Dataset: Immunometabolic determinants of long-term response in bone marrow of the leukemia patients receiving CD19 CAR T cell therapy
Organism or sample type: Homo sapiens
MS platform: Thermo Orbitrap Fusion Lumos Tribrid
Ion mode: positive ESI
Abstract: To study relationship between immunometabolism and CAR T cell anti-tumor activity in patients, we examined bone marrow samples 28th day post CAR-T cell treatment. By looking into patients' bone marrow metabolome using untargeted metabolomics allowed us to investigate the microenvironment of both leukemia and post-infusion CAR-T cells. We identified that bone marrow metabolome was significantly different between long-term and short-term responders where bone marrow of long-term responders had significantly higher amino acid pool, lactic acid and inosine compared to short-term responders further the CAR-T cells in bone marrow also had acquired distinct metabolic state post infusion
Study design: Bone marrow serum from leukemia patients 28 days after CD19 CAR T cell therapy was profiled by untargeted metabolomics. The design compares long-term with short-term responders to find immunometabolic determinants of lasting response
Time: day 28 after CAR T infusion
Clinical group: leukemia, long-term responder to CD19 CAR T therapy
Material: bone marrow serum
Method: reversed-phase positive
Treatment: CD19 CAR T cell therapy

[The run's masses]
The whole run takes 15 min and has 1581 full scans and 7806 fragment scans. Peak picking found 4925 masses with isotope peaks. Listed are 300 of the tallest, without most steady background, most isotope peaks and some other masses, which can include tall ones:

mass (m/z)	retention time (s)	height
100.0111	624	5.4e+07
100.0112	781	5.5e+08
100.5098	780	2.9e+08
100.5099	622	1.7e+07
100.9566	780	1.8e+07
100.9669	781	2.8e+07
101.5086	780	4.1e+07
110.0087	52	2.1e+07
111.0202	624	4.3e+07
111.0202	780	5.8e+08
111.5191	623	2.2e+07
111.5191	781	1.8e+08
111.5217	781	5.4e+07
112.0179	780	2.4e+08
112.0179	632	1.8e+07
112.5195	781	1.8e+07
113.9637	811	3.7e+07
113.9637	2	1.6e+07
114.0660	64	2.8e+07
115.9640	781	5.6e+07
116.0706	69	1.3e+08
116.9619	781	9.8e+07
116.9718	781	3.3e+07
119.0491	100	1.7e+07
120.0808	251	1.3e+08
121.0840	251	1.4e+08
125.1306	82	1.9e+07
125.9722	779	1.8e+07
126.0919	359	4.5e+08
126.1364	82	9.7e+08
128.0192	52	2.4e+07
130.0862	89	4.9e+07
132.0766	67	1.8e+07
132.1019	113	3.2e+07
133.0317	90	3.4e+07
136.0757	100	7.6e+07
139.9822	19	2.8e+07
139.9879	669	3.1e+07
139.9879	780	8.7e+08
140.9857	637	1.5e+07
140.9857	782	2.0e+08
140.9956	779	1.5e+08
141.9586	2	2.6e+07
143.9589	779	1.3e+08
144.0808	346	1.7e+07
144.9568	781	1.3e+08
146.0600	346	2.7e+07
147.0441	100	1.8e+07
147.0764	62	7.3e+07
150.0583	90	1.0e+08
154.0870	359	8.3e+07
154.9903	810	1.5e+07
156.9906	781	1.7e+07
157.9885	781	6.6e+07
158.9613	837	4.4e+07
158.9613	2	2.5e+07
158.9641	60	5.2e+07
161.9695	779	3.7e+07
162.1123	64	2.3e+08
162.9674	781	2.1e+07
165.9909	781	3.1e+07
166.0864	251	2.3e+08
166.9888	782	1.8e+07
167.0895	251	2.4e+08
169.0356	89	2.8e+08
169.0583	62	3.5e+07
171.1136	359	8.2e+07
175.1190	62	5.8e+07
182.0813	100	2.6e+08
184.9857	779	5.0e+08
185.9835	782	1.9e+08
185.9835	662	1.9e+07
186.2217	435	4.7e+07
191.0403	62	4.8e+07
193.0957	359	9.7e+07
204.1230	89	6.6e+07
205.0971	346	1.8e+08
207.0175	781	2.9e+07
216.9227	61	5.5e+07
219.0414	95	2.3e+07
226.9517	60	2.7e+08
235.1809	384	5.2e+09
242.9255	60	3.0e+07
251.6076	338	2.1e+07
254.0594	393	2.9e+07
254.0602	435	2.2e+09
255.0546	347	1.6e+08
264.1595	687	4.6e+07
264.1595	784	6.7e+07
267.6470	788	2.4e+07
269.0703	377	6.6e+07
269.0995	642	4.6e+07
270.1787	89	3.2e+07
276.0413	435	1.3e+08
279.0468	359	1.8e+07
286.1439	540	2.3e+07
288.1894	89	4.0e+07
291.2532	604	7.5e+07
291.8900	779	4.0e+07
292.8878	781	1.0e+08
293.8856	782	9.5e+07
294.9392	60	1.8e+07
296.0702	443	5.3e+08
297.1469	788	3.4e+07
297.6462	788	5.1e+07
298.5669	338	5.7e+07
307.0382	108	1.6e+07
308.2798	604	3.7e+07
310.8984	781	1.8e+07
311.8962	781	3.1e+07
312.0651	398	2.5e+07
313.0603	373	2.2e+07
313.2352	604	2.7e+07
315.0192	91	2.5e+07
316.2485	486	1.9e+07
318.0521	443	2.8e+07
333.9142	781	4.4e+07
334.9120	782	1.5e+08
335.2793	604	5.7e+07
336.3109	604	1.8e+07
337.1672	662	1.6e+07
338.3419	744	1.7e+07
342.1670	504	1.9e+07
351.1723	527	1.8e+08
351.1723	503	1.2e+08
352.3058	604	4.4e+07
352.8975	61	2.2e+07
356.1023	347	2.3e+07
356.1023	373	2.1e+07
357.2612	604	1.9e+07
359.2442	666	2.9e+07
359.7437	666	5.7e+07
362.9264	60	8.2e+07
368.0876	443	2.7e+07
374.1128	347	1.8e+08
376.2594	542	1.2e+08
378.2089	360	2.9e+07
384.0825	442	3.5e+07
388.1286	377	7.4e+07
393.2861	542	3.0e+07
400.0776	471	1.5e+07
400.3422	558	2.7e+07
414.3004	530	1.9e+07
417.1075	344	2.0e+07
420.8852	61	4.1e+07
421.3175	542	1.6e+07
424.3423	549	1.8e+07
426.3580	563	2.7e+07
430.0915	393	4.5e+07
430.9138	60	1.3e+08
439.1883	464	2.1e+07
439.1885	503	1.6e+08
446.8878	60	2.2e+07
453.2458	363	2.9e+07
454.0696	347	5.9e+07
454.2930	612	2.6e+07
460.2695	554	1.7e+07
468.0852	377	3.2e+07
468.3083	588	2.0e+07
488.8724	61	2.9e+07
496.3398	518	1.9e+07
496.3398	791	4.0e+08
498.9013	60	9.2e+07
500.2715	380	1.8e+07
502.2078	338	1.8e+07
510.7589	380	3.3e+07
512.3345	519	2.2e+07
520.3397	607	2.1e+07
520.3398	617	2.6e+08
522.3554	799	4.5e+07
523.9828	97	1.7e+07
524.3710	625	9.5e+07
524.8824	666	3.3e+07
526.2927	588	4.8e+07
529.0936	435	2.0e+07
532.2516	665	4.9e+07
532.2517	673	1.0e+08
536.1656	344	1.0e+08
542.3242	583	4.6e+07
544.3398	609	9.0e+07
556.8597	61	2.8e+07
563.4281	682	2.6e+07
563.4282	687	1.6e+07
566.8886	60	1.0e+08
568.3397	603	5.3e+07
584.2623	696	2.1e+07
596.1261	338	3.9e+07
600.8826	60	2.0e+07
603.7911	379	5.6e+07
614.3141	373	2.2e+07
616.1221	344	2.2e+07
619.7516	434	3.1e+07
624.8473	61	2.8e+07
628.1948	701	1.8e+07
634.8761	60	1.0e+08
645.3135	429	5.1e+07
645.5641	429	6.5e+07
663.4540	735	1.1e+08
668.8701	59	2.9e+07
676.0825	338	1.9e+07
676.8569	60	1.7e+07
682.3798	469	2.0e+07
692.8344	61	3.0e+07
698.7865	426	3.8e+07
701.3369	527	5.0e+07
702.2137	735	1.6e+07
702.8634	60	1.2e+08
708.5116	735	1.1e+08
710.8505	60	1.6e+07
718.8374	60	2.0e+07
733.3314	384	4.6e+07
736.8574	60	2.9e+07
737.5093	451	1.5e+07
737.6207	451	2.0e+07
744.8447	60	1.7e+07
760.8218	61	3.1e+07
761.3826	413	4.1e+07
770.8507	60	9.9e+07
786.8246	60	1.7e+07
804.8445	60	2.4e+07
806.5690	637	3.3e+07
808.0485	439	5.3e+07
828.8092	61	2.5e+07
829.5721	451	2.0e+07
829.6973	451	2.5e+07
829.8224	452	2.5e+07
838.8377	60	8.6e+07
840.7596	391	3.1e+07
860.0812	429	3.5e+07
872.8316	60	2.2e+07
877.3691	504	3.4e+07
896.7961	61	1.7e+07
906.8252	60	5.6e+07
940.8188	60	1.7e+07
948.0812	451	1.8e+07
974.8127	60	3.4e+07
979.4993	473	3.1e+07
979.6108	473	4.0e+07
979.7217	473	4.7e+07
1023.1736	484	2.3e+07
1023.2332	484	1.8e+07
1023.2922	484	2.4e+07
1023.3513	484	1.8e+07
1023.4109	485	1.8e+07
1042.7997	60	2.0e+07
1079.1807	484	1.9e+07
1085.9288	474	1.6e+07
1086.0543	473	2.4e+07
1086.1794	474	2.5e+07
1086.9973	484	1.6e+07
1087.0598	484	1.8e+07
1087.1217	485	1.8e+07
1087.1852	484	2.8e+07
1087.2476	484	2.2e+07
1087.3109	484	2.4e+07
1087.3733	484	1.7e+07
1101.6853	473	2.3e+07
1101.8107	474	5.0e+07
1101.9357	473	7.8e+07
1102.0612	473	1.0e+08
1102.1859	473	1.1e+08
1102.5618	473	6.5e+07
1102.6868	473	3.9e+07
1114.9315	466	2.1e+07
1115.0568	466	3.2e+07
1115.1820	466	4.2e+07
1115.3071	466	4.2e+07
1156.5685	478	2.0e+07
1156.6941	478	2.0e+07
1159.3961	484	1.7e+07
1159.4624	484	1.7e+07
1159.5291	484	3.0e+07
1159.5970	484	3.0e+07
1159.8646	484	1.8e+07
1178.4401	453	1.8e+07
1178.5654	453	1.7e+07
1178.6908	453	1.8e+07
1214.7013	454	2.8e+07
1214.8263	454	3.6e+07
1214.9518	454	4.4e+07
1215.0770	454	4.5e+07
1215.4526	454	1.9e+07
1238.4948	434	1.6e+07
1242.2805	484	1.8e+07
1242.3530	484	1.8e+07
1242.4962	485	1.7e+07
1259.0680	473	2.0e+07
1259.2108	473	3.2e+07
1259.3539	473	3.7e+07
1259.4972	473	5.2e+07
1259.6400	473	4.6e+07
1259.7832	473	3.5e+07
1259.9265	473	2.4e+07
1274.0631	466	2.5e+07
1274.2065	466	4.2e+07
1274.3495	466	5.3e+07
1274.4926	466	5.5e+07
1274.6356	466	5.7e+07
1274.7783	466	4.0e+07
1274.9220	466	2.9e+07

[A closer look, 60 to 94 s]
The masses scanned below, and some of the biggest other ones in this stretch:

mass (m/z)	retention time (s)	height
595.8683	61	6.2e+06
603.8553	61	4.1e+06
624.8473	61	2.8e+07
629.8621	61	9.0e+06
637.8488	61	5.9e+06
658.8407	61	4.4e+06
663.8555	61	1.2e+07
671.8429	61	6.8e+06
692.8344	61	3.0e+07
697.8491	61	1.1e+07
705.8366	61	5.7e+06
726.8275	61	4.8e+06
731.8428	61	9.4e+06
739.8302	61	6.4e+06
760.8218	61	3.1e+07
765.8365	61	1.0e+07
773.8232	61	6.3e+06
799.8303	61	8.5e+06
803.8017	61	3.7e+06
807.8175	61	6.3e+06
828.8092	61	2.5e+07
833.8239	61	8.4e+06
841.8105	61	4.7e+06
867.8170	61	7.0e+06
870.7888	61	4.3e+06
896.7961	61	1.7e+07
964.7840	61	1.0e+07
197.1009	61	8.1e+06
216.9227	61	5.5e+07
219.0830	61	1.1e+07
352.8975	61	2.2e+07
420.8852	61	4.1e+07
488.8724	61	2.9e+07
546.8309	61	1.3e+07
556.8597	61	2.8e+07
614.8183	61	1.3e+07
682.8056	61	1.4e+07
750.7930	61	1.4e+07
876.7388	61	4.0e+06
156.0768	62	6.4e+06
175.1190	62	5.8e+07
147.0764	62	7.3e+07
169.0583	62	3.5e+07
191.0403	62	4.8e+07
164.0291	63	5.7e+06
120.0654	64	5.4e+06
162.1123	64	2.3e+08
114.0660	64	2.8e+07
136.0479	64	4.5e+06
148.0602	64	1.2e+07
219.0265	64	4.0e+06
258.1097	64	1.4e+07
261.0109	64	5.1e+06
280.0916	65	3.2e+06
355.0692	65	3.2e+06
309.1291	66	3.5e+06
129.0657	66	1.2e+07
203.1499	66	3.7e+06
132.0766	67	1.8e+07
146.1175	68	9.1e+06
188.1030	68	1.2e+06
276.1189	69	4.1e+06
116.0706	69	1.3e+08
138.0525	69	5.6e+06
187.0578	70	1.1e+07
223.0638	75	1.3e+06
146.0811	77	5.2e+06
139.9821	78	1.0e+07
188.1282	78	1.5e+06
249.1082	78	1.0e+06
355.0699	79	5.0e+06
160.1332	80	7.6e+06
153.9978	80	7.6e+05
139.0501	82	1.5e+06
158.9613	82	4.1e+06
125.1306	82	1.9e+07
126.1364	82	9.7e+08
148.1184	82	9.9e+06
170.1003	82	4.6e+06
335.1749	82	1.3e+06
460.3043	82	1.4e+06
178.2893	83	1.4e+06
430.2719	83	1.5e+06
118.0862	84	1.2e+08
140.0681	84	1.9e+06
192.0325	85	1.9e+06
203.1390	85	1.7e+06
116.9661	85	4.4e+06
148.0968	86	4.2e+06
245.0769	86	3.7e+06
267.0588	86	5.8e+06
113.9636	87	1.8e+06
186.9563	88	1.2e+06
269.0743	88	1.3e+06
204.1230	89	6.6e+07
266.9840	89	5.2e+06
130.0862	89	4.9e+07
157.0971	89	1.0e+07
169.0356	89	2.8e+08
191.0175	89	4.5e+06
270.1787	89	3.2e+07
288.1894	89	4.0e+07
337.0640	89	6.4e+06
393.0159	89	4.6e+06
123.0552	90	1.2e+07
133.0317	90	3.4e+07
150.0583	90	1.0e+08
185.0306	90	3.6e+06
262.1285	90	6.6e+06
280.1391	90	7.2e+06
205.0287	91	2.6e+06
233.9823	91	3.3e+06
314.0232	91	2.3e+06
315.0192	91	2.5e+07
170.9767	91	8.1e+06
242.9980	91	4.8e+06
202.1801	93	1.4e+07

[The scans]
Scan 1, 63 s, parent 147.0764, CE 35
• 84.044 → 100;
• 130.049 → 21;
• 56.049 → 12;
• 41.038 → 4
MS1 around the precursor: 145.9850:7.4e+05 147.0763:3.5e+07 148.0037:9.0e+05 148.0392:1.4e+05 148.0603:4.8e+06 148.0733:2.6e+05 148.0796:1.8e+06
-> Glutamine, C5H10N2O3, [M+H]+, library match (level 2). SMILES C(N)(CCC(=N)O)C(=O)O.
Assigned peaks: 130.049: C5H8NO3+ (loss of NH3); 84.044: C4H6NO+ (loss of CH5NO2); 56.049: C3H6N+ (loss of C2H5NO3)

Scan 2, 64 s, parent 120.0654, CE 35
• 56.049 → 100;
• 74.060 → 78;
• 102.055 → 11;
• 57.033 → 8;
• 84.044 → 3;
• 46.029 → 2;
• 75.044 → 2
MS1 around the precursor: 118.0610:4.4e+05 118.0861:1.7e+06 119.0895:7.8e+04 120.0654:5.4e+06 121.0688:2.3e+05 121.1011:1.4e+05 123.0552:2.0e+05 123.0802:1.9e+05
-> C4H10NO3+; most likely C4H9NO3 as [M+H]+. No structure assigned. Estimated probability 1.00.
Assigned peaks: 102.055: C4H8NO2+ (loss of H2O); 74.060: C3H8NO+ (loss of CH2O2); 57.033: C3H5O+ (loss of CH5NO2); 56.049: C3H6N+ (loss of CH2O2 + H2O)

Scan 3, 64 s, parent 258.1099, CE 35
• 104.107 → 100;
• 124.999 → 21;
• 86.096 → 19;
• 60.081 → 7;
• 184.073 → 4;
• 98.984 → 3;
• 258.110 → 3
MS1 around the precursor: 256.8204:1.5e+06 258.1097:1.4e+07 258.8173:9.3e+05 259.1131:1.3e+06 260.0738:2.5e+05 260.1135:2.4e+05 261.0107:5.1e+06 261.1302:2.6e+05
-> Ion formula C8H21NO6P+; adduct and structure open. Estimated probability 1.00.
Assigned peaks: 258.110: C8H21NO6P+ precursor; 124.999: C2H6O4P+; 104.107: C5H14NO+; 86.096: C5H12N+; 60.081: C3H10N+

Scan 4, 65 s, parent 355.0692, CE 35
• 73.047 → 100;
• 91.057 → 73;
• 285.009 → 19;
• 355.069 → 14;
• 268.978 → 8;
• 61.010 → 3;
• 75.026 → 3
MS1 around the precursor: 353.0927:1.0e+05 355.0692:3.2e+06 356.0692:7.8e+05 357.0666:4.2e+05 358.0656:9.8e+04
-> Likely siloxane background ion. Estimated probability 0.95.

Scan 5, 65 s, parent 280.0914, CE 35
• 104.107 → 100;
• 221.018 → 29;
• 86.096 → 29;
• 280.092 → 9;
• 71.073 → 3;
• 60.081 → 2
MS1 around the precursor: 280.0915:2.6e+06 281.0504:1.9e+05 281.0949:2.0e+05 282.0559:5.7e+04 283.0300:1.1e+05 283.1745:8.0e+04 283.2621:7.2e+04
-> [M+Na]+ of Glycero-3-phosphocholine (C8H20NO6P); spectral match. C[N+](C)(C)CCOP(=O)([O-])OCC(O)CO.
Assigned peaks: 280.092: C8H20NNaO6P+ precursor; 221.018: C5H11NaO6P+ (*CCOP(=O)([O-])OCC(O)CO); 104.107: C5H14NO+ choline; 86.096: C5H12N+; 60.081: C3H10N+ protonated trimethylamine

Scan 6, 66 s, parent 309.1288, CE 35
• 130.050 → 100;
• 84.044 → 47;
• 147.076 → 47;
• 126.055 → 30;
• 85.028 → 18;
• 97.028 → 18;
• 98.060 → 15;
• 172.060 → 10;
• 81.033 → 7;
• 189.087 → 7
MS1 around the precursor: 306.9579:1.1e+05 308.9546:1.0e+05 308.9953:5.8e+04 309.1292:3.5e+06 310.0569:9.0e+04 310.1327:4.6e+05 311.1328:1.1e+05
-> C11H21N2O8+; most likely C11H20N2O8 as [M+H]+. No structure assigned. Estimated probability 0.98.
Possible structures for C11H20N2O8 [M+H]+ (probability): NC(=O)CCC(NCC1(O)OCC(O)C(O)C1O)C(=O)O 0.12; NC(=O)CCC(NCC(=O)C(O)C(O)C(O)CO)C(=O)O 0.10; NC(=O)CCC(NC(C=O)C(O)C(O)C(O)CO)C(=O)O (in silico) 0.09; NC(=O)CCC(NC1OC(CO)C(O)C(O)C1O)C(=O)O 0.05; none of these 0.64
Assigned peaks: 189.087: C7H13N2O4+; 172.060: C7H10NO4+; 147.076: C5H11N2O3+; 130.050: C5H8NO3+; 126.055: C6H8NO2+; 98.060: C5H8NO+; 97.028: C5H5O2+; 85.028: C4H5O2+; 84.044: C4H6NO+; 81.033: C5H5O+

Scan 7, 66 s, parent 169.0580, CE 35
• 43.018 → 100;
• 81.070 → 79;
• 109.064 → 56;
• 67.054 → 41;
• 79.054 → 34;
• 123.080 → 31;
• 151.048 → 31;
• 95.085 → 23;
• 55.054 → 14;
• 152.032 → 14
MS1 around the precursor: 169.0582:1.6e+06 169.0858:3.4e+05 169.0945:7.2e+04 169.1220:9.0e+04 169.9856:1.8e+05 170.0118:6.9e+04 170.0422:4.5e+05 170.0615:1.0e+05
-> Elutes with scan 1, and the two masses fit one molecule, C5H10N2O3, as [M+H]+ there and [M+Na]+ here. [M+Na]+ of C5H10N2O3, probably Glutamine, NC(=O)CCC(N)C(=O)O. Estimated probability 0.82. Likely class: Carboxylic acids and derivatives. This scan alone may not settle the call.
Possible structures for C5H10N2O3 [M+Na]+ (probability): Glutamine, NC(=O)CCC(N)C(=O)O 0.82; none of these 0.18
Assigned peaks: 152.032: C5H7NNaO3+ (loss of NH3); 151.048: C5H8N2NaO2+ (loss of H2O); 67.054: C5H7+; 55.054: C4H7+; 43.018: C2H3O+

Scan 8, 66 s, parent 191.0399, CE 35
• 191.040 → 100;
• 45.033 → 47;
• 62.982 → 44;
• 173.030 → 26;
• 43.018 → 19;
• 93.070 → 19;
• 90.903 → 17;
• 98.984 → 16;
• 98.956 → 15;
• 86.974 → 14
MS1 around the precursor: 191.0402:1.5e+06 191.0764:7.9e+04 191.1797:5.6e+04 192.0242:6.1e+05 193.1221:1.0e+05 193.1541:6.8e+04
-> Elutes with scan 1, and together they fit one molecule, C5H10N2O3, as [M+H]+ there and [M+2Na-H]+ here. From this scan alone: Losses from the precursor: H2O to 173.030.

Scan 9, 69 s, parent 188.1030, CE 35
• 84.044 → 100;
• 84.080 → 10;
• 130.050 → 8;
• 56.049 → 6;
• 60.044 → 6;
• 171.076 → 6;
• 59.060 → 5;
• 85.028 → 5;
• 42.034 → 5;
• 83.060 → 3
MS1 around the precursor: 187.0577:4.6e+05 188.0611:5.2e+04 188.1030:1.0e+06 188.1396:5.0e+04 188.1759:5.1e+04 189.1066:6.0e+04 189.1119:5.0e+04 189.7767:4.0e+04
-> C7H14N3O3+; most likely C7H13N3O3 as [M+H]+. No structure assigned. Estimated probability 0.96.
Possible structures for C7H13N3O3 [M+H]+ (probability): CC(=N)NC(=O)CCC(N)C(=O)O (in silico) 0.16; 5-amino-2-(1-aminoethylideneamino)-5-oxopentanoic acid, CC(N)=NC(CCC(N)=O)C(=O)O 0.06; N-acetyl-2-aminopentanediamide, CC(=O)NC(=O)C(N)CCC(N)=O 0.05; CC(=O)NC(CCC(=N)N)C(=O)O (in silico) 0.04; none of these 0.69
Assigned peaks: 171.076: C7H11N2O3+ (loss of NH3); 130.050: C5H8NO3+ (loss of C2H6N2); 85.028: C4H5O2+; 84.080: C5H10N+; 84.044: C4H6NO+; 60.044: C2H6NO+; 59.060: C2H7N2+; 56.049: C3H6N+; 42.034: C2H4N+

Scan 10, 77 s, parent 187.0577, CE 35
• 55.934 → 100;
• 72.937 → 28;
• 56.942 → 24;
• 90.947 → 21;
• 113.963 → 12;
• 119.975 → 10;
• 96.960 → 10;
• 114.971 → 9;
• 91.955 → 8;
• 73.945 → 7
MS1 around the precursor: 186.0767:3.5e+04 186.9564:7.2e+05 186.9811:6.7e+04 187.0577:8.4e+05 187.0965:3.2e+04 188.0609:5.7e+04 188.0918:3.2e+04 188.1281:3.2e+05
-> Ion formula C6H12NaO5+; adduct and structure open. This scan alone may not settle the call. Much of the strong signal is not assigned to this ion.

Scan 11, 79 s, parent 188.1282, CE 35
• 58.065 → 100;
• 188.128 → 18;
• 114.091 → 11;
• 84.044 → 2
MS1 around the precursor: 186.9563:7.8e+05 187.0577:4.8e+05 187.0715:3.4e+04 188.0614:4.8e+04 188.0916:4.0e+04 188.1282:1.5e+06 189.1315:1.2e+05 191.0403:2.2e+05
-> Ion formula C9H18NO3+; adduct and structure open. Estimated probability 0.99.
Assigned peaks: 188.128: C9H18NO3+ precursor; 114.091: C6H12NO+ (loss of C3H6O2); 58.065: C3H8N+

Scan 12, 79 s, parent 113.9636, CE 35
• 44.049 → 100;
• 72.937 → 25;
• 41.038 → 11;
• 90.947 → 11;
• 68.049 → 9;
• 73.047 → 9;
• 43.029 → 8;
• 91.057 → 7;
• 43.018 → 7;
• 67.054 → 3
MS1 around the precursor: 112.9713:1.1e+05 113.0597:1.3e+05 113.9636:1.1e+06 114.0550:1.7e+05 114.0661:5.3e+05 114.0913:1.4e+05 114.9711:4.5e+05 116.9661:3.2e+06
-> No confident match or formula.

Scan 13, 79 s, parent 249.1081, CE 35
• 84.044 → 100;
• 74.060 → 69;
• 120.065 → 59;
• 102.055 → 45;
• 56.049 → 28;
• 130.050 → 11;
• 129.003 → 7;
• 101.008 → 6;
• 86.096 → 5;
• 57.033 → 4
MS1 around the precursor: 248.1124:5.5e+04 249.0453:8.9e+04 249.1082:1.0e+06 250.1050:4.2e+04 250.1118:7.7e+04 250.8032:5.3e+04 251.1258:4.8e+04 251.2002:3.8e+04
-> Tentatively gamma-glutamylthreonine, CC(O)C(NC(=O)CCC(N)C(=O)O)C(=O)O or a related isomer (C9H16N2O6, [M+H]+). Estimated probability 0.53.
Possible structures for C9H16N2O6 [M+H]+ (probability): gamma-glutamylthreonine, CC(O)C(NC(=O)CCC(N)C(=O)O)C(=O)O 0.45; none of these 0.55
Assigned peaks: 130.050: C5H8NO3+; 120.065: C4H10NO3+; 102.055: C4H8NO2+; 86.096: C5H12N+; 84.044: C4H6NO+; 74.060: C3H8NO+; 57.033: C3H5O+; 56.049: C3H6N+

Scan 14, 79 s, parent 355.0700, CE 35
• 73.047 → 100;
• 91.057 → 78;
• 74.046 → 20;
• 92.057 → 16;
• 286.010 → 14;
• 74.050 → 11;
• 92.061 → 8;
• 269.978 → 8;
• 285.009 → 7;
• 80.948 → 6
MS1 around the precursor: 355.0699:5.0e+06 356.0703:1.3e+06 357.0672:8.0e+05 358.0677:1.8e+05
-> Likely siloxane background ion. This scan alone may not settle the call. Estimated probability 0.93.

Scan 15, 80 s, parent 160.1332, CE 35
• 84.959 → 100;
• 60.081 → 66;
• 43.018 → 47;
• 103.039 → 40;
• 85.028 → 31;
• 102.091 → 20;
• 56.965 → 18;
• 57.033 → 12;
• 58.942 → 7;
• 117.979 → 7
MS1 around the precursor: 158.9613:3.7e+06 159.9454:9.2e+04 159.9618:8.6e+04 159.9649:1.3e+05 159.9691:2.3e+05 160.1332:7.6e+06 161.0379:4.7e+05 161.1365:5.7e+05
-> C8H18NO2+; most likely C8H18NO2 as [M]+. No structure assigned. Estimated probability 0.78.
Possible structures for C8H18NO2 [M]+ (probability): (2-hydroxy-4-oxopentyl)-trimethylazanium, CC(=O)CC(O)C[N+](C)(C)C 0.49; none of these 0.51
Assigned peaks: 102.091: C5H12NO+ (loss of C3H6O); 85.028: C4H5O2+; 60.081: C3H10N+; 57.033: C3H5O+; 43.018: C2H3O+

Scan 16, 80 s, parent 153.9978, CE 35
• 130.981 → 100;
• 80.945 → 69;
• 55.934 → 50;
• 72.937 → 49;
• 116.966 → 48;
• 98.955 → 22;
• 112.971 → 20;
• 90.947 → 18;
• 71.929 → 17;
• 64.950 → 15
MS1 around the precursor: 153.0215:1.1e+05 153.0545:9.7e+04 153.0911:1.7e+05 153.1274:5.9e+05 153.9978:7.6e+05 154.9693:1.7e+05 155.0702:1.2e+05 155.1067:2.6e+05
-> Likely inorganic or metal-containing ion. Estimated probability 0.80.

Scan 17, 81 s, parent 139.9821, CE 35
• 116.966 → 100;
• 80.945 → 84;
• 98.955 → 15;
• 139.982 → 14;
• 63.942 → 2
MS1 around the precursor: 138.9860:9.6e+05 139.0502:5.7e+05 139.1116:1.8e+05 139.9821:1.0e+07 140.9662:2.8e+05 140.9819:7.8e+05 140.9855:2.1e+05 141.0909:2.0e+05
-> Likely inorganic or metal-containing ion. Estimated probability 0.80.

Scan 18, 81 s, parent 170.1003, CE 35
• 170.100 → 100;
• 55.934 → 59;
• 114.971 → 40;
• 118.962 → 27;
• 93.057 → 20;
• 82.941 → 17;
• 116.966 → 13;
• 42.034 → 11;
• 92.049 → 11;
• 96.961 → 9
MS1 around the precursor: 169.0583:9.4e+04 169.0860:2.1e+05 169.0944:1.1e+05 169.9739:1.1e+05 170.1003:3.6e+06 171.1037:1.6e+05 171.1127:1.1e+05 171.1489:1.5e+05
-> Ion formula probably C8H13N2O2+. What was isolated is the M+1 isotope of that ion.

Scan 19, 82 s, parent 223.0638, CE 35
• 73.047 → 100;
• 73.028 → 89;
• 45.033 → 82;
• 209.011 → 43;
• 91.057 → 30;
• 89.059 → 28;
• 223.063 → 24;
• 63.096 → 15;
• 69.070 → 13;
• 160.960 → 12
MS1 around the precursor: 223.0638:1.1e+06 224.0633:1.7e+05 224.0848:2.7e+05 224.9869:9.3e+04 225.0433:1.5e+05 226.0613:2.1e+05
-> Likely metal adduct ion. This scan alone may not settle the call. Estimated probability 0.90.

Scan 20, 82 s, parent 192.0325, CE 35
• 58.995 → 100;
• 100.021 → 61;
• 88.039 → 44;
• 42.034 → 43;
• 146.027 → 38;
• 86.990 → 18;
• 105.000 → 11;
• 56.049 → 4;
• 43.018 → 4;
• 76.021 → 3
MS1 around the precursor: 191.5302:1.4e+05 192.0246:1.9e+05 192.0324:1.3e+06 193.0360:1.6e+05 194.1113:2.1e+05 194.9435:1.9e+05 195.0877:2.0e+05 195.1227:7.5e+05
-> [M+H]+ of C6H9NO4S; best candidate, uncertain: 2-methyl-1,3-thiazolidine-2,4-dicarboxylic acid, CC1(C(=O)O)NC(C(=O)O)CS1. Estimated probability 0.59. Likely class: Carboxylic acids and derivatives.
Possible structures for C6H9NO4S [M+H]+ (probability): 2-methyl-1,3-thiazolidine-2,4-dicarboxylic acid, CC1(C(=O)O)NC(C(=O)O)CS1 0.59; 2-(carboxymethyl)-1,3-thiazolidine-4-carboxylic acid, O=C(O)CC1NC(C(=O)O)CS1 0.06; thiomorpholine-3,5-dicarboxylic acid, O=C(O)C1CSCC(C(=O)O)N1 0.06; thiomorpholine-2,5-dicarboxylic acid, O=C(O)C1CSC(C(=O)O)CN1 0.05; 2-methyl-1,3-thiazolidine-2,5-dicarboxylic acid, CC1(C(=O)O)NCC(C(=O)O)S1 0.04; none of these 0.20
Assigned peaks: 146.027: C5H8NO2S+ (loss of CH2O2); 105.000: C3H5O2S+ (loss of C3H5NO2); 100.021: C4H6NS+ (loss of C2H4O4); 88.039: C3H6NO2+; 86.990: C3H3OS+; 58.995: C2H3S+; 56.049: C3H6N+; 42.034: C2H4N+

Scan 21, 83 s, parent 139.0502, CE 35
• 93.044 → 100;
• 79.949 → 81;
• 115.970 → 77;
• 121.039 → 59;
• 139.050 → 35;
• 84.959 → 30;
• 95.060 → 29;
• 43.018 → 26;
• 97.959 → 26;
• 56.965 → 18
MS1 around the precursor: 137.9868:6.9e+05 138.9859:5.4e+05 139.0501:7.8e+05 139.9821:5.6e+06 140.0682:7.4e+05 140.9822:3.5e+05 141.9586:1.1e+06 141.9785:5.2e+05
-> [M+H]+ of C6H6N2O2; best candidate, uncertain: Urocanic acid, O=C(O)C=Cc1cnc[nH]1. Estimated probability 0.56.
Possible structures for C6H6N2O2 [M+H]+ (probability): Urocanic acid, O=C(O)C=Cc1cnc[nH]1 0.56; 2-(1H-pyrimidin-6-ylidene)acetic acid, O=C(O)C=C1C=CN=CN1 0.13; 2-(2H-pyrimidin-5-ylidene)acetic acid, O=C(O)C=C1C=NCN=C1 0.11; 1H-1,4-diazepine-2-carboxylic acid, O=C(O)C1=CN=CC=CN1 0.03; none of these 0.17
Assigned peaks: 139.050: C6H7N2O2+ precursor; 121.039: C6H5N2O+ (loss of H2O); 95.060: C5H7N2+ (loss of CO2); 93.044: C5H5N2+ (loss of CH2O2); 43.018: C2H3O+ (loss of C4H4N2O)

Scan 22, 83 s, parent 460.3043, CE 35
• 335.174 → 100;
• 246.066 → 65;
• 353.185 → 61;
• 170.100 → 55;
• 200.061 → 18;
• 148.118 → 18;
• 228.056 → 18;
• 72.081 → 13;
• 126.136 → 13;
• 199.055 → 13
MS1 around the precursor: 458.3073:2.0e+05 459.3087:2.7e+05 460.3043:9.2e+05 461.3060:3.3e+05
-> Unknown.

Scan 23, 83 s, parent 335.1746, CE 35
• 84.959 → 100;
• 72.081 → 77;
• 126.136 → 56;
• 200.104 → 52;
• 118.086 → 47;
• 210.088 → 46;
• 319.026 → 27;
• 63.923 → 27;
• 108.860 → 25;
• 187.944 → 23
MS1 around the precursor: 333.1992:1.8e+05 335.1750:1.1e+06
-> Not annotated.

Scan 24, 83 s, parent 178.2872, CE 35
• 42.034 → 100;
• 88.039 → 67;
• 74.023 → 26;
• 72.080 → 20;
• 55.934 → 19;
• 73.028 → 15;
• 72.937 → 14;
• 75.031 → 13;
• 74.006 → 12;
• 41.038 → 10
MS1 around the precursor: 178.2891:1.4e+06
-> No confident match or formula.

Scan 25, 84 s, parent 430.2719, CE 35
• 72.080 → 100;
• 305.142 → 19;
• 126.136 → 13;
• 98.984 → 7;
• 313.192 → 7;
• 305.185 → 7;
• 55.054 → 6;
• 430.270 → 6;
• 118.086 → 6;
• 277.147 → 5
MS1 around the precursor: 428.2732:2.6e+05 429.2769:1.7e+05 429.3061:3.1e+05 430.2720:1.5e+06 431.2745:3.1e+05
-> Tentative formulas, best first: C22H41NO5P+, score 0.52. The first would be C22H40NO5P as [M+H]+. If C22H41NO5P+: fragment formulas: 313.192 C17H30O3P+, 118.086 C5H12NO2+, 98.984 H4O4P+, 72.080 C4H10N+, 55.054 C4H7+.

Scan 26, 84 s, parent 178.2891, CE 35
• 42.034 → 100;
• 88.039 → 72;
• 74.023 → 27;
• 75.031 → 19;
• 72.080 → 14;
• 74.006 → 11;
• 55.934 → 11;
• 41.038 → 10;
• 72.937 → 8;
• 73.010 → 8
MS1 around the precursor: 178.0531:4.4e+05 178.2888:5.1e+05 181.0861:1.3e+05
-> No confident match or formula.

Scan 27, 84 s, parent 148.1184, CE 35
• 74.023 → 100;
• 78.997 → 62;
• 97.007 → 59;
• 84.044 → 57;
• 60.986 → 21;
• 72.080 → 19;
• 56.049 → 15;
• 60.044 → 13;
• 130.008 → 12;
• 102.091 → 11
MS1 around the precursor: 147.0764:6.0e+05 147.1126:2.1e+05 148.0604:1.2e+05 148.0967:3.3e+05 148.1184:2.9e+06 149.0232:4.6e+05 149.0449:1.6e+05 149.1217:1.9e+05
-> Unassigned.

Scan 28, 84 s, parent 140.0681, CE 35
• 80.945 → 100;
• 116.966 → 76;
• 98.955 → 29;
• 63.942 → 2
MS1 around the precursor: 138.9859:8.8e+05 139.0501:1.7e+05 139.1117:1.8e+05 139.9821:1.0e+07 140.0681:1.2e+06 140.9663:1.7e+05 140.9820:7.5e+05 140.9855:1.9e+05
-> Ion formula C5H11NNaO2+; adduct and structure open. This ion alone may not settle the call. Much of the strong signal is not assigned to this ion. The spectrum may be mixed.

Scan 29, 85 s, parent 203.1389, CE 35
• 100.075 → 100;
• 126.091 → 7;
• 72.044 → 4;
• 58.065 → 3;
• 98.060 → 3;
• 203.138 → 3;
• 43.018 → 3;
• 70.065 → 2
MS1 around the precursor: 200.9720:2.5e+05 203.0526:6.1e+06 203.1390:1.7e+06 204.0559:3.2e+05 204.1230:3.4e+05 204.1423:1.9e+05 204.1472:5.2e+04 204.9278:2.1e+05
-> Tentatively N-Acetylisoputreanine, CC(=O)NCCCNCCCC(=O)O or a related isomer (C9H18N2O3, [M+H]+). Estimated probability 0.51. Likely class: Carboxylic acids and derivatives. The spectrum may be mixed.
Possible structures for C9H18N2O3 [M+H]+ (probability): N-Acetylisoputreanine, CC(=O)NCCCNCCCC(=O)O 0.39; none of these 0.61
Assigned peaks: 203.138: C9H19N2O3+ precursor; 126.091: C7H12NO+ (loss of C2H7NO2); 100.075: C5H10NO+

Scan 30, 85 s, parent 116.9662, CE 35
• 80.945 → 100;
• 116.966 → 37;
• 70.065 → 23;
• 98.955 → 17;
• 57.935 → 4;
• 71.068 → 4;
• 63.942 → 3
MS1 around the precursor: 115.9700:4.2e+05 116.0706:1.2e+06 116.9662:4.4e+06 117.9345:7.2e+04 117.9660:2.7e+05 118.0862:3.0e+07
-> Likely inorganic or metal-containing ion. Estimated probability 0.80.

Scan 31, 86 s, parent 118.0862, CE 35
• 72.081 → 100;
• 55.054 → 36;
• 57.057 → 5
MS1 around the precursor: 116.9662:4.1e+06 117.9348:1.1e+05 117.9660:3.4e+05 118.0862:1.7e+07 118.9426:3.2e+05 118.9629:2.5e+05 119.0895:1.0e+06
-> Ion formula C5H12NO2+; adduct and structure open. Estimated probability 1.00.
Assigned peaks: 72.081: C4H10N+ (loss of CH2O2); 55.054: C4H7+ (loss of CH5NO2)

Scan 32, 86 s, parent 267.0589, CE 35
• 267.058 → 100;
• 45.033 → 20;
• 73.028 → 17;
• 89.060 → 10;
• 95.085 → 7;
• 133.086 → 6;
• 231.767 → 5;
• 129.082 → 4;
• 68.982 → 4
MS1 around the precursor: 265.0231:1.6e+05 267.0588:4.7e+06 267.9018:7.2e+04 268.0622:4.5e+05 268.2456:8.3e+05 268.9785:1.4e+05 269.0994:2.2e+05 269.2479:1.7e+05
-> [M+Na]+ of C9H12N2O6; best candidate, uncertain: Pseudouridine, O=c1[nH]cc(C2OC(CO)C(O)C2O)c(=O)[nH]1. This ion alone may not settle the call. Estimated probability 0.63.
Assigned peaks: 267.058: C9H12N2NaO6+ precursor; 95.085: C7H11+; 89.060: C4H9O2+; 73.028: C3H5O2+; 45.033: C2H5O+

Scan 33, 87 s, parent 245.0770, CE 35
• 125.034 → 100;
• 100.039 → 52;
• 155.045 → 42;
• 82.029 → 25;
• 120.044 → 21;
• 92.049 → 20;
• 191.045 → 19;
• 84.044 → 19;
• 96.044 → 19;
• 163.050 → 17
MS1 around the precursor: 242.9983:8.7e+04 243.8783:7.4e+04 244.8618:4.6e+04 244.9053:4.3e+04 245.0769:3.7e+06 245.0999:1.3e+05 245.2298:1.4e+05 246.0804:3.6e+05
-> Elutes with scan 32, and the two masses fit one molecule, C9H12N2O6, as [M+Na]+ there and [M+H]+ here. Level 3: C9H12N2O6 | [M+H]+ | Pseudouridine or isomer | O=c1[nH]cc(C2OC(CO)C(O)C2O)c(=O)[nH]1.
Assigned peaks: 191.045: C9H7N2O3+ (loss of 3 H2O); 163.050: C8H7N2O2+; 155.045: C6H7N2O3+ (loss of C3H6O3); 125.034: C5H5N2O2+; 120.044: C7H6NO+; 96.044: C5H6NO+; 92.049: C6H6N+; 84.044: C4H6NO+; 82.029: C4H4NO+

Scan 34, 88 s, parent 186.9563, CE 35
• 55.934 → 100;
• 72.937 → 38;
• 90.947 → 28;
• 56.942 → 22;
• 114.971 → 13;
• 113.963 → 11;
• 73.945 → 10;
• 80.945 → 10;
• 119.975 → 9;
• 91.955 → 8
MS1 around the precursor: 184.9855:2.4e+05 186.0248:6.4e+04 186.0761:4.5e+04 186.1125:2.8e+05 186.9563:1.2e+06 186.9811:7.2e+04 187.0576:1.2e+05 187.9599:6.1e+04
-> Likely inorganic or metal-containing ion. Estimated probability 0.80.

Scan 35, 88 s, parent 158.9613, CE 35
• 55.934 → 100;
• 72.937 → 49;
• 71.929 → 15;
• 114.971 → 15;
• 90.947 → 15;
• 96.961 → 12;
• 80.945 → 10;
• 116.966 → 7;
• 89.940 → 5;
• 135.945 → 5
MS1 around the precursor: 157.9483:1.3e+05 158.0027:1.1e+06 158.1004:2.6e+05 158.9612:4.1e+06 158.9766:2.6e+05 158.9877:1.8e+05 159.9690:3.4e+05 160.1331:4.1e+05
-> Likely salt cluster ion. Estimated probability 0.80.

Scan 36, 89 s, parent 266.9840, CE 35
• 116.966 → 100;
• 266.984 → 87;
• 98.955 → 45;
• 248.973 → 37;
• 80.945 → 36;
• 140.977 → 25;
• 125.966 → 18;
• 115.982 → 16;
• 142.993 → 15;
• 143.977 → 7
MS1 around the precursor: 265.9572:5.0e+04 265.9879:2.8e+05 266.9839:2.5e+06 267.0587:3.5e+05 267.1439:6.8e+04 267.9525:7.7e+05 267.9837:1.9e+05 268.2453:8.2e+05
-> Likely inorganic or metal-containing ion. Estimated probability 0.80.

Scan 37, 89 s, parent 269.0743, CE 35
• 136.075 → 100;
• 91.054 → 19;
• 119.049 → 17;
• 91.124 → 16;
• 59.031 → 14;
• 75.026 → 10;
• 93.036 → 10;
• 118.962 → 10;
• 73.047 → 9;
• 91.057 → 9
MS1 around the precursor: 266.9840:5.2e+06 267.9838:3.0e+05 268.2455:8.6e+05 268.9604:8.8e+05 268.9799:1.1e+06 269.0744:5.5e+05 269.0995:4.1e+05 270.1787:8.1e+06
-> Ion formula C9H14N2NaO6+; adduct and structure open. Estimated probability 0.96. Likely class: Carboxylic acids and derivatives. This ion alone may not settle the call.
Assigned peaks: 136.075: C8H10NO+; 119.049: C8H7O+; 91.054: C7H7+

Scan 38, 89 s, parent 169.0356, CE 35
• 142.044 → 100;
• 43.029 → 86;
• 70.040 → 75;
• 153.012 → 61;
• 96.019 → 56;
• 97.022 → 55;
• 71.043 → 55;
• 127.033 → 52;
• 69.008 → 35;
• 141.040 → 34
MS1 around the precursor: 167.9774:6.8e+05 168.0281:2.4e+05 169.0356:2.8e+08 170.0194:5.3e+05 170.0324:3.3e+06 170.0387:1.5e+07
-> Ion formula C5H5N4O3+; adduct and structure open.

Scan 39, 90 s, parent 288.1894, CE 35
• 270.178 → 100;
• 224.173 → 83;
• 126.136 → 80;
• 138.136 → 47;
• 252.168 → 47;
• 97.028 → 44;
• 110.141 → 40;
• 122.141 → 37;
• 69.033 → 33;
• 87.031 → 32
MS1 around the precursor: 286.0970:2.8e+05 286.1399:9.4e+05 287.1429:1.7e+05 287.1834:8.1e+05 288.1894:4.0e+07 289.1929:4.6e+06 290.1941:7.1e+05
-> Losses from the precursor: H2O to 270.178, 2 H2O to 252.168, CH2O2 + H2O to 224.173, C6H10O5 to 126.136.

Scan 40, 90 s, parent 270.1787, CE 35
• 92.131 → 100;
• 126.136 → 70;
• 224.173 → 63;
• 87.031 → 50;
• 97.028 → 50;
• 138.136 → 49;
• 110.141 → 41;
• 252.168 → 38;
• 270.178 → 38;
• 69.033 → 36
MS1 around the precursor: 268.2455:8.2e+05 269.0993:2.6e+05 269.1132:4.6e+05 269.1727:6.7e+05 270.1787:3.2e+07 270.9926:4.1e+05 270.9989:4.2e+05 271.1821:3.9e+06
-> Losses from the precursor: H2O to 252.168, CH2O2 to 224.173, C5H8O4 to 138.136.

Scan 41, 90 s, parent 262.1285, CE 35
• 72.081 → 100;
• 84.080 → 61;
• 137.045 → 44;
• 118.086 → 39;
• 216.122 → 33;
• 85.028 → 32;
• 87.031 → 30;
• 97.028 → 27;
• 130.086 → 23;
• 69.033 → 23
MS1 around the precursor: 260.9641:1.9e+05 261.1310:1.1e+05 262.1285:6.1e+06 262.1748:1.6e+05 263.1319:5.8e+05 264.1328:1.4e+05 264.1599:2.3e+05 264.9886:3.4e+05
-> Ion formula C11H20NO6+; adduct and structure open. Estimated probability 1.00.
Possible structures for C11H21NO7 [M+H-H2O]+ (probability): N-(1-Deoxy-1-fructosyl)valine, CC(C)C(NCC1(O)OC(CO)C(O)C1O)C(=O)O 0.15; CC(C)C(NCC(=O)C(O)C(O)C(O)CO)C(=O)O 0.10; N-(1-deoxy-fructopyranos-1-yl)-valine betaine, CC(C)C(NCC1(O)OCC(O)C(O)C1O)C(=O)O 0.04; none of these 0.71
Assigned peaks: 216.122: C10H18NO4+ (loss of CH2O2); 130.086: C6H12NO2+; 118.086: C5H12NO2+; 97.028: C5H5O2+; 85.028: C4H5O2+; 84.080: C5H10N+; 72.081: C4H10N+; 69.033: C4H5O+

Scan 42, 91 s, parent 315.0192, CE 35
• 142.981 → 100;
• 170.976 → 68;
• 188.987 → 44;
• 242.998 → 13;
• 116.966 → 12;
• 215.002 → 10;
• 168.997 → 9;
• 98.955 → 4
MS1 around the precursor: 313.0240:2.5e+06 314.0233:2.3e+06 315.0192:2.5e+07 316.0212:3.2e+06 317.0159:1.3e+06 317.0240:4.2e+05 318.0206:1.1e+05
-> Likely inorganic or metal-containing ion. Estimated probability 0.80.

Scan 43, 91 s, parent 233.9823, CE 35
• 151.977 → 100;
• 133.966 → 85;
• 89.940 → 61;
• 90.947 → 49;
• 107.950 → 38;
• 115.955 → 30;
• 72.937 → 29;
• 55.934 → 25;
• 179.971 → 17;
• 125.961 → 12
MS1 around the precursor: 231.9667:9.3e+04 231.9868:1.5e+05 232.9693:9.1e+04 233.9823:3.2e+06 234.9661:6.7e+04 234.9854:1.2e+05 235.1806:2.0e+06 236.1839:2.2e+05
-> Likely inorganic or metal-containing ion. Estimated probability 0.80.

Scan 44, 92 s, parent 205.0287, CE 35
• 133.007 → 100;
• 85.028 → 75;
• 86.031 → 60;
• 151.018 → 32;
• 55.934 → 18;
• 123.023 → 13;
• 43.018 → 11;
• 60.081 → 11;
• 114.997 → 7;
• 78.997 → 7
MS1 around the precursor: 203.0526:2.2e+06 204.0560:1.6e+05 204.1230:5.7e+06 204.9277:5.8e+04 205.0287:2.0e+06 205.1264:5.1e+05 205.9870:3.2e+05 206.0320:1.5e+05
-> Unassigned.

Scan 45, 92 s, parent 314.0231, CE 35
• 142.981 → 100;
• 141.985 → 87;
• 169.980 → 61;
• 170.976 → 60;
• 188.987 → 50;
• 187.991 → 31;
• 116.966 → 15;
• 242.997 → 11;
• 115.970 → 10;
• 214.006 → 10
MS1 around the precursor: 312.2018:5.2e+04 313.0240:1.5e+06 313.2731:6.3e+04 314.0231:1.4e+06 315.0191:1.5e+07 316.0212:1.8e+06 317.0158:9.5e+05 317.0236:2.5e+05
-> Likely inorganic or metal-containing ion. Estimated probability 0.80.

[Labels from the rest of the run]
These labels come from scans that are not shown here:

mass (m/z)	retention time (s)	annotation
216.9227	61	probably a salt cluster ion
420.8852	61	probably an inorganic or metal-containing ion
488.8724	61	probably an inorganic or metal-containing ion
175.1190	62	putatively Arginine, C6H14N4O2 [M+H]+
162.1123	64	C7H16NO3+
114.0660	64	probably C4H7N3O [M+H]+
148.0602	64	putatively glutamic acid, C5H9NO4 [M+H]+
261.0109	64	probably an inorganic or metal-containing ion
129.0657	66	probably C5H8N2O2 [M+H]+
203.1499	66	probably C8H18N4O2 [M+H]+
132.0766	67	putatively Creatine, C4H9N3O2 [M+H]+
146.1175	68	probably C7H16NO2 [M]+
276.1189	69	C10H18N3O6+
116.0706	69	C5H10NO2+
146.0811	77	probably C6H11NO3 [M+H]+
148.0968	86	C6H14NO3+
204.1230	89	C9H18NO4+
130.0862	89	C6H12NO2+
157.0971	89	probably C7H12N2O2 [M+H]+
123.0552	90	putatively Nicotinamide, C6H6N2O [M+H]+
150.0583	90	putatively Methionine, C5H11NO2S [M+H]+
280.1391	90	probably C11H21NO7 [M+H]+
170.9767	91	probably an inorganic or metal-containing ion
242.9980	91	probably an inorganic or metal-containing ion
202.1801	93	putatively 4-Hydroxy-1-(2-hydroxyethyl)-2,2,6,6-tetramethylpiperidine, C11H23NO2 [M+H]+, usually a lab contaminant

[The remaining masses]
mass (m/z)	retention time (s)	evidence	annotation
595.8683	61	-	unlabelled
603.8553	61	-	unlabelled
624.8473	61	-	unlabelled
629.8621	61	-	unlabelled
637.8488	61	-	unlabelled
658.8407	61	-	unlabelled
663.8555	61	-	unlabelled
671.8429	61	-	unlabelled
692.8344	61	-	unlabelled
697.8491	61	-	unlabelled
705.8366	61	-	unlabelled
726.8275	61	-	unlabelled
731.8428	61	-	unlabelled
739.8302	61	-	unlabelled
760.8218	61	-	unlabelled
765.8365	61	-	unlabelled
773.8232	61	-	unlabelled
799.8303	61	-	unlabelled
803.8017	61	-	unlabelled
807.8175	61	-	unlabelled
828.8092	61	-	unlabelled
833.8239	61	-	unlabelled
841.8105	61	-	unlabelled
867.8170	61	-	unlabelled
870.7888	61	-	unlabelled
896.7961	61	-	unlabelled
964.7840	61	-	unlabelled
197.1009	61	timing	probably [M+Na]+ of the molecule that gives 175.1190 (putatively Arginine)
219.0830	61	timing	probably [M+2Na-H]+ of the molecule that gives 175.1190 (putatively Arginine)
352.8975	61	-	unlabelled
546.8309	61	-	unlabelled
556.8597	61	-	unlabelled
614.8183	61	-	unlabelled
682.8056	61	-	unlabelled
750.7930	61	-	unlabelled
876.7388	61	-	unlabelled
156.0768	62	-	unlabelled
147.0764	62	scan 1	putatively Glutamine, C5H10N2O3 [M+H]+
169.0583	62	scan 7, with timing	probably [M+Na]+ of the molecule that gives 147.0764 (putatively Glutamine)
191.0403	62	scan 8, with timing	probably [M+2Na-H]+ of the molecule that gives 147.0764 (putatively Glutamine)
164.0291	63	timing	probably [M+2Na-H]+ of the molecule that gives 120.0654 (C4H9NO3)
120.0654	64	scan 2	probably C4H9NO3 [M+H]+
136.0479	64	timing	probably [M+Na]+ of the molecule that gives 114.0660 (C4H7N3O)
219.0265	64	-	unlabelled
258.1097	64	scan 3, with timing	probably [M+H]+ of the molecule that gives 280.0916 (putatively Glycero-3-phosphocholine)
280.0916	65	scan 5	putatively Glycero-3-phosphocholine, C8H20NO6P [M+Na]+
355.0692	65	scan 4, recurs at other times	probably a siloxane background ion (perhaps background, or a peak's tail)
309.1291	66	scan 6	probably C11H20N2O8 [M+H]+
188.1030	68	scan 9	probably C7H13N3O3 [M+H]+
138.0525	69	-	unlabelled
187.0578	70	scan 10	probably C6H12NaO5+ (the spectrum may be mixed)
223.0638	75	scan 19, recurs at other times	probably a metal adduct ion (perhaps background, or a peak's tail)
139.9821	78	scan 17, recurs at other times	probably an inorganic or metal-containing ion (perhaps background, or a peak's tail)
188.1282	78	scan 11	C9H18NO3+
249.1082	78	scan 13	tentatively gamma-glutamylthreonine or an isomer, C9H16N2O6 [M+H]+
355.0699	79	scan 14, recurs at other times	probably a siloxane background ion (perhaps background, or a peak's tail)
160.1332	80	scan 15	probably C8H18NO2 [M]+
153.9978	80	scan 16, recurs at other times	probably an inorganic or metal-containing ion (perhaps background, or a peak's tail)
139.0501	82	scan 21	tentatively Urocanic acid, C6H6N2O2 [M+H]+
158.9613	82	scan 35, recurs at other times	probably a salt cluster ion (perhaps background, or a peak's tail)
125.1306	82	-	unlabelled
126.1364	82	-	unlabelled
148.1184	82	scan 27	unlabelled
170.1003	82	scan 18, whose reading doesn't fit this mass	unlabelled
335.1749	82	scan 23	unlabelled
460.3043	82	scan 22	unlabelled
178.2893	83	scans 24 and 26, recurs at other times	unlabelled (perhaps background, or a peak's tail)
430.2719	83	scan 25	unlabelled
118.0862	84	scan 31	C5H12NO2+
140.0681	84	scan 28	probably C5H11NNaO2+ (the spectrum may be mixed)
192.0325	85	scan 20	tentatively 2-methyl-1,3-thiazolidine-2,4-dicarboxylic acid, C6H9NO4S [M+H]+
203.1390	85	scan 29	tentatively N-Acetylisoputreanine or an isomer, C9H18N2O3 [M+H]+ (the spectrum may be mixed)
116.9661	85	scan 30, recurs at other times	probably an inorganic or metal-containing ion (perhaps background, or a peak's tail)
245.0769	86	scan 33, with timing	probably [M+H]+ of the molecule that gives 267.0588 (tentatively Pseudouridine)
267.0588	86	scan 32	tentatively Pseudouridine, C9H12N2O6 [M+Na]+
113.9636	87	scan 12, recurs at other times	unlabelled (perhaps background, or a peak's tail)
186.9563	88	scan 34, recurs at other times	probably an inorganic or metal-containing ion (perhaps background, or a peak's tail)
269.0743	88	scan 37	probably C9H14N2NaO6+
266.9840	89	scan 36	probably an inorganic or metal-containing ion
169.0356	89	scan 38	probably C5H5N4O3+, which with 191.0175 fits [M+H]+ of C5H4N4O3
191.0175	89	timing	probably [M+Na]+ of the molecule that gives 169.0356 (C5H4N4O3)
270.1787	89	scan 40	unlabelled
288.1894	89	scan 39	unlabelled
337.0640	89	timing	probably [2M+K]+ of the molecule that gives 150.0583 (putatively Methionine)
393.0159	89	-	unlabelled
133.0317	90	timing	probably [M+H-NH3]+ of the molecule that gives 150.0583 (putatively Methionine)
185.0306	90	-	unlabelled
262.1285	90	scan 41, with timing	probably [M+H-H2O]+ of the molecule that gives 280.1391 (C11H21NO7)
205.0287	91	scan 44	unlabelled
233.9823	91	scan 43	probably an inorganic or metal-containing ion
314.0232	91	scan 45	probably an inorganic or metal-containing ion
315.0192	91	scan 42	probably an inorganic or metal-containing ion

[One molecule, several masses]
- At 62 s, 3 masses probably come from one molecule, putatively Arginine (C6H14N4O2): 175.1190 [M+H]+, 197.1009 [M+Na]+ and 219.0830 [M+2Na-H]+.
- At 62 s, 3 masses probably come from one molecule, putatively Glutamine (C5H10N2O3): 147.0764 [M+H]+, 169.0583 [M+Na]+ and 191.0403 [M+2Na-H]+.
- At 64 s, 2 masses probably come from one molecule, C4H9NO3: 120.0654 [M+H]+ and 164.0291 [M+2Na-H]+.
- At 64 s, 2 masses probably come from one molecule, C4H7N3O: 114.0660 [M+H]+ and 136.0479 [M+Na]+.
- At 65 s, 2 masses probably come from one molecule, putatively Glycero-3-phosphocholine (C8H20NO6P): 280.0916 [M+Na]+ and 258.1097 [M+H]+.
- At 86 s, 2 masses probably come from one molecule, tentatively Pseudouridine (C9H12N2O6): 267.0588 [M+Na]+ and 245.0769 [M+H]+.
- At 89 s, 2 masses probably come from one molecule, C5H4N4O3: 169.0356 [M+H]+ and 191.0175 [M+Na]+.
- At 90 s, 3 masses probably come from one molecule, putatively Methionine (C5H11NO2S): 150.0583 [M+H]+, 337.0640 [2M+K]+ and 133.0317 [M+H-NH3]+.
- At 90 s, 2 masses probably come from one molecule, C11H21NO7: 280.1391 [M+H]+ and 262.1285 [M+H-H2O]+.